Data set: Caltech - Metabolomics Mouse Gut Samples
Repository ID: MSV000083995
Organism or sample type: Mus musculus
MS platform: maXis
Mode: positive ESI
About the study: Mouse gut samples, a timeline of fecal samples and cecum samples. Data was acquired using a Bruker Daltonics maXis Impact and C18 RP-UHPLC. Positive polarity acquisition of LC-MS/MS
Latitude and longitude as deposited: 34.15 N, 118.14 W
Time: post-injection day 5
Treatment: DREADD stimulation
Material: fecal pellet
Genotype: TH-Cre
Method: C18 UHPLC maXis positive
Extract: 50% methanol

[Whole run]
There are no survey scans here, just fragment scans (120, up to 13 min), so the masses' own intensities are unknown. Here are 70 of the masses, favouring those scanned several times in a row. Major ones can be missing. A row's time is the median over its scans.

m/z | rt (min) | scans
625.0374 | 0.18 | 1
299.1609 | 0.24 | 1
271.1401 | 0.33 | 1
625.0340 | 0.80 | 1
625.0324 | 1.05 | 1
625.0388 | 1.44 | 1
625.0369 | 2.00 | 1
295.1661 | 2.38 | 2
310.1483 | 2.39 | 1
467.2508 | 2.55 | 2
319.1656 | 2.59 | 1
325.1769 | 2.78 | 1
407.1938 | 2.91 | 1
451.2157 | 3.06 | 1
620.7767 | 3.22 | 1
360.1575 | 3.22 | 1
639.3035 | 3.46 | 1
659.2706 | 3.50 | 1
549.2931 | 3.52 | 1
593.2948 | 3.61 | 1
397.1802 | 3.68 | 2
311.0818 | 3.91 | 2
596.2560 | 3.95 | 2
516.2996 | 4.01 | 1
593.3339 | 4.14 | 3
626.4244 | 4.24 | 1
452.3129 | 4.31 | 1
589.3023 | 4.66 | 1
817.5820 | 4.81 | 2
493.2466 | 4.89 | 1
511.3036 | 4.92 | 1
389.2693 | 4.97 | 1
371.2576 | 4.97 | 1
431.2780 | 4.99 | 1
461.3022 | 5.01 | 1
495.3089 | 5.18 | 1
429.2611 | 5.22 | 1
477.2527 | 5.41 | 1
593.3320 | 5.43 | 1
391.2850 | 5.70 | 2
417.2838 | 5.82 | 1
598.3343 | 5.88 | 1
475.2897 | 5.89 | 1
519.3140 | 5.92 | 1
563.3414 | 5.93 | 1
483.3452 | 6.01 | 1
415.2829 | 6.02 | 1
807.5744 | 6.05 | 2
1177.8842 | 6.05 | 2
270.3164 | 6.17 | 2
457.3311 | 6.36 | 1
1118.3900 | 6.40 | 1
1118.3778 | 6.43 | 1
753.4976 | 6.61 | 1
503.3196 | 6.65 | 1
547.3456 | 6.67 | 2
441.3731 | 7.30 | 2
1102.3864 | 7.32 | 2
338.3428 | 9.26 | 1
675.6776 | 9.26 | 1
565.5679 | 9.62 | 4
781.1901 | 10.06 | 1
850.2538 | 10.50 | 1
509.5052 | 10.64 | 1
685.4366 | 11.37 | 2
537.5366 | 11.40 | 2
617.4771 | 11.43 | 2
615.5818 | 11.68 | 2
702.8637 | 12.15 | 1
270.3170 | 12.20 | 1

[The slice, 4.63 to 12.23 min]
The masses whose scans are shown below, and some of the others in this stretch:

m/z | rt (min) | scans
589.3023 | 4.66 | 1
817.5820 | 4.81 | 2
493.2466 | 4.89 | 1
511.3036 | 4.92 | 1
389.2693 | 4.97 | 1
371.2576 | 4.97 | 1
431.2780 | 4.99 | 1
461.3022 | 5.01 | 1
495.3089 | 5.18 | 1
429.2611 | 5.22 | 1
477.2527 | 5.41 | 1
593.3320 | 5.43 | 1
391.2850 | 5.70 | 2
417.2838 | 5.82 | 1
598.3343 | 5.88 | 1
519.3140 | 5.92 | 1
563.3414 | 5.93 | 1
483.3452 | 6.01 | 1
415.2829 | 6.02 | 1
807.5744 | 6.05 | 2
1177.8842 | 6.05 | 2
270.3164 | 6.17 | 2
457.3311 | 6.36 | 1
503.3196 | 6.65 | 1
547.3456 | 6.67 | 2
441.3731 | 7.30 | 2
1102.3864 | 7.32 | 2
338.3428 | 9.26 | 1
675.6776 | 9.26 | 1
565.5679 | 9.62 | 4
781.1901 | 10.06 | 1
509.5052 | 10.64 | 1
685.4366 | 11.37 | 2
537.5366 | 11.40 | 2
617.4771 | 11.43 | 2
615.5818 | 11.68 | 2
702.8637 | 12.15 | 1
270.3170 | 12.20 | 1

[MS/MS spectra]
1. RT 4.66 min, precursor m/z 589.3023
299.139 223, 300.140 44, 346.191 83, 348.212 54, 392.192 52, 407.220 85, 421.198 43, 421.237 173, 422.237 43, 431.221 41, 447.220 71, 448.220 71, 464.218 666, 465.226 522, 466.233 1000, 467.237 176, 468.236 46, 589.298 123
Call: C33H41N4O6+; most likely C33H40N4O6 as [M+H]+. No structure assigned. Confidence 0.85. Class: Tetrapyrroles and derivatives.
Structure candidates for C33H40N4O6 [M+H]+, most likely first:
  CC=C1C(=CC2=NC(=Cc3[nH]c(CC4NC(=O)C(CC)=C4C)c(C)c3CCC(=O)O)C(CCC(=O)O)=C2C)NC(=O)C1C (in silico) (0.13)
  something else (0.87)
Assigned peaks:
  589.298 C33H41N4O6+ (precursor)
  466.233 C26H32N3O5+
  465.226 C28H33O6+
  464.218 C26H30N3O5+
  447.220 C28H31O5+
  348.212 C15H30N3O6+
  346.191 C22H24N3O+
  299.139 C17H19N2O3+

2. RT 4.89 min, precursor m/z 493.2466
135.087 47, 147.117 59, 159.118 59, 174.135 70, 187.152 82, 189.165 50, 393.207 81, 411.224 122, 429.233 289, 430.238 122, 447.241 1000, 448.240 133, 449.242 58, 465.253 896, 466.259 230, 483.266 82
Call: Precursor loses CO to 465.253, CH2O2 to 447.241, CH2O2 + H2O to 429.233. Fragments with one fitting formula: 159.118 C12H15+, 147.117 C11H15+. Candidate ion formulas, none certain: C24H37N4O5S+ 0.09. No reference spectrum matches.

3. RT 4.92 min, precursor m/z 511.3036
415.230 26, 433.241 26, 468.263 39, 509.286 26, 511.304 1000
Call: The ion is C29H44NaO6+. This scan alone may not settle the call.

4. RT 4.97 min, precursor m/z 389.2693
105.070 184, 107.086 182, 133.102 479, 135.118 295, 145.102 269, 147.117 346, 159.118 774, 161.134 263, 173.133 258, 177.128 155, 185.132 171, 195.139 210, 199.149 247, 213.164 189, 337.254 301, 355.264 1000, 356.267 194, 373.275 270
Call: The ion is C24H37O4+. Confidence 0.99. Class: Steroids and steroid derivatives.
Assigned peaks:
  213.164 C16H21+
  199.149 C15H19+
  195.139 C12H19O2+
  185.132 C14H17+
  177.128 C12H17O+
  173.133 C13H17+
  161.134 C12H17+
  159.118 C12H15+
  147.117 C11H15+
  145.102 C11H13+
  135.118 C10H15+
  133.102 C10H13+
  107.086 C8H11+
  105.070 C8H9+

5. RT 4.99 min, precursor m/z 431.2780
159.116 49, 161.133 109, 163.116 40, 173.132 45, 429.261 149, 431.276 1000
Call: The ion is C24H40NaO5+. This scan alone may not settle the call. Confidence 0.90.
Assigned peaks:
  431.276 C24H40NaO5+ (precursor)
  173.132 C13H17+
  161.133 C12H17+

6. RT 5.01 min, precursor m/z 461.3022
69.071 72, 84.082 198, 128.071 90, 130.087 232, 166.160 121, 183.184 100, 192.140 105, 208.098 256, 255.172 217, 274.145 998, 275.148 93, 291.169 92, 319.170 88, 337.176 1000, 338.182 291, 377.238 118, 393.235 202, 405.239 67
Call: C26H41N2O5+; most likely C26H40N2O5 as [M+H]+. No structure assigned. Confidence 0.86.
Assigned peaks:
  405.239 C22H33N2O5+ (loss of C4H8)
  377.238 C25H31NO2+•
  337.176 C17H25N2O5+
  274.145 C16H20NO3+
  255.172 C13H23N2O3+
  208.098 C11H14NO3+
  192.140 C12H18NO+
  166.160 C11H20N+
  130.087 C6H12NO2+
  128.071 C6H10NO2+
  84.082 C5H10N+
  69.071 C5H9+

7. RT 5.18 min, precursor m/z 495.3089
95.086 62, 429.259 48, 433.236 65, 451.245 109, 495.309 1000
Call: C29H44NaO5+; most likely C29H44O5 as [M+Na]+. No structure assigned. Another ion of the same compound would help confirm this. Confidence 0.79.
Assigned peaks:
  495.309 C29H44NaO5+ (precursor)
  451.245 C26H36NaO5+ (loss of C3H8)
  429.259 C24H38NaO5+ (loss of C5H6)
  95.086 C7H11+

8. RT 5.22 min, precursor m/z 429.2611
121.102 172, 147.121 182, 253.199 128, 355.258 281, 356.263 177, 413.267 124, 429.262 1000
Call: Tentative composition C26H37O5+. This scan alone may not settle the call.

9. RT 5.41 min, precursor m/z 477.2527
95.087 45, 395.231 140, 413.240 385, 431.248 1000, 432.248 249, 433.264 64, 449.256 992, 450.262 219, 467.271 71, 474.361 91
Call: Precursor loses CH2O2 to 431.248, CH2O2 + H2O to 413.240. Formula: undetermined. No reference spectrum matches.

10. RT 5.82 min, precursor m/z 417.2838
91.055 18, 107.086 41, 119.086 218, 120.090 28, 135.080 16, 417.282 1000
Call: Fragments with one fitting formula: 119.086 C9H11+, 107.086 C8H11+, 91.055 C7H7+. Formula: undetermined. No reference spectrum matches.

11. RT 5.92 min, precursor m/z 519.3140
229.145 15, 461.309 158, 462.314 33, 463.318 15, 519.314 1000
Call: Tentatively CCCCCCCCOCCOCCOCCOCCOCCOCCOCCOCC(=O)O (C24H48O10, [M+Na]+). Confidence 0.60. Class: Carboxylic acids and derivatives.
Structure candidates for C24H48O10 [M+Na]+, most likely first:
  CCCCCCCCOCCOCCOCCOCCOCCOCCOCCOCC(=O)O (0.60)
  something else (0.40)
Assigned peaks:
  519.314 C24H48NaO10+ (precursor)
  229.145 C12H21O4+

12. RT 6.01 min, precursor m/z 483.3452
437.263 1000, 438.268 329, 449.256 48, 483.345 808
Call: The ion is C29H48NaO4+. Another ion of the same compound would help confirm this. Some main peaks are unassigned, so the spectrum may be mixed.

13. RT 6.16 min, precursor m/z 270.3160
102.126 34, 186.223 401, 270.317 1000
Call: The ion is C18H40N+. Confidence 1.00. Class: Organonitrogen compounds.
Assigned peaks:
  270.317 C18H40N+ (precursor)
  186.223 C12H28N+ (loss of C6H12)

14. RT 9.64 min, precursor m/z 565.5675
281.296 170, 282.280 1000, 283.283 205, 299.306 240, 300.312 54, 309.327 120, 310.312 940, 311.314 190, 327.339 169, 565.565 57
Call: Likely N-[2-(hexadecanoylamino)ethyl]octadecanamide, CCCCCCCCCCCCCCCCCC(=O)NCCNC(=O)CCCCCCCCCCCCCCC or a close isomer (C36H72N2O2, [M+H]+). Confidence 0.73. Class: Fatty Acyls.
Assigned peaks:
  565.565 C36H73N2O2+ (precursor)
  327.339 C20H43N2O+
  310.312 C20H40NO+
  309.327 C20H41N2+
  299.306 C18H39N2O+
  282.280 C18H36NO+
  281.296 C18H37N2+

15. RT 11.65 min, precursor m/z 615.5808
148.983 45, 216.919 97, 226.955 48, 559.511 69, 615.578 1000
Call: Likely inorganic or metal-containing ion. This scan alone may not settle the call. Confidence 0.78.

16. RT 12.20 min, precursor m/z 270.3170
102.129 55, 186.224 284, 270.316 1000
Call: The ion is C18H40N+. This scan alone may not settle the call.

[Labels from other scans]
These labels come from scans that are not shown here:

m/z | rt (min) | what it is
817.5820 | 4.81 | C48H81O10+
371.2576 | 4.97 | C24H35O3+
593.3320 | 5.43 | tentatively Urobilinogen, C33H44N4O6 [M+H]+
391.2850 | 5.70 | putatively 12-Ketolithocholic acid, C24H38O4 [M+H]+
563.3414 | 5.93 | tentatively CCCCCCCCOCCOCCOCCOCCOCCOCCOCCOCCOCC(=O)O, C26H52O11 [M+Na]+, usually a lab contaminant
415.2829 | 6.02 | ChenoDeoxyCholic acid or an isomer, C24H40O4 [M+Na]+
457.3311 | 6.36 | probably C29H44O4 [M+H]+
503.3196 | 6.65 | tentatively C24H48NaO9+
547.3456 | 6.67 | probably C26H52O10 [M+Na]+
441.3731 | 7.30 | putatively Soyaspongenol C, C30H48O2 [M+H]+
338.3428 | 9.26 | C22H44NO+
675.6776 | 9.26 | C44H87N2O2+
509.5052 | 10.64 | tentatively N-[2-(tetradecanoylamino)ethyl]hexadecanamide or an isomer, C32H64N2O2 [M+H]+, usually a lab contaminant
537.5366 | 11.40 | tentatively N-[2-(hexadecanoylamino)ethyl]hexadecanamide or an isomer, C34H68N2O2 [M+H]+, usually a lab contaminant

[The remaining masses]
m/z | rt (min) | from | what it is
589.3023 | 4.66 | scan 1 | probably C33H40N4O6 [M+H]+
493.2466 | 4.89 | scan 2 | unknown
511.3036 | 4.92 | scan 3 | probably C29H44NaO6+
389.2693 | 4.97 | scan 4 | C24H37O4+
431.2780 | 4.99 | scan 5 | probably C24H40NaO5+
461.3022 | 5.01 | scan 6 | probably C26H40N2O5 [M+H]+
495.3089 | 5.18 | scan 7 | probably C29H44O5 [M+Na]+
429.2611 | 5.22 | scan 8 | tentatively C26H37O5+
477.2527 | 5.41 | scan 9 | unknown
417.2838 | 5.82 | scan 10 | unknown
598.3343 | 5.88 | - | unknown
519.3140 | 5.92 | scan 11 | tentatively CCCCCCCCOCCOCCOCCOCCOCCOCCOCCOCC(=O)O, C24H48O10 [M+Na]+, usually a lab contaminant
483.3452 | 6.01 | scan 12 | probably C29H48NaO4+ (the spectrum may be mixed)
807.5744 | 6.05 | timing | probably [2M+Na]+ of the molecule that gives 415.2829 (ChenoDeoxyCholic acid or an isomer)
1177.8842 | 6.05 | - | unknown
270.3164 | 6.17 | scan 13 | C18H40N+
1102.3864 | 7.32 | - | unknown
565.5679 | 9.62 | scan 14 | likely N-[2-(hexadecanoylamino)ethyl]octadecanamide or an isomer, C36H72N2O2 [M+H]+, usually a lab contaminant
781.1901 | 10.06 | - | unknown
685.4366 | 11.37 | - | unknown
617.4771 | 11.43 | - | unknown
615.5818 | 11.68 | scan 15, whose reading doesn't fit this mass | unknown
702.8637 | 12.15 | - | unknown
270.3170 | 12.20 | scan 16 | probably C18H40N+

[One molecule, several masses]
- At 6.02 min, 2 masses probably come from one molecule, ChenoDeoxyCholic acid or an isomer (C24H40O4): 415.2829 [M+Na]+ and 807.5744 [2M+Na]+.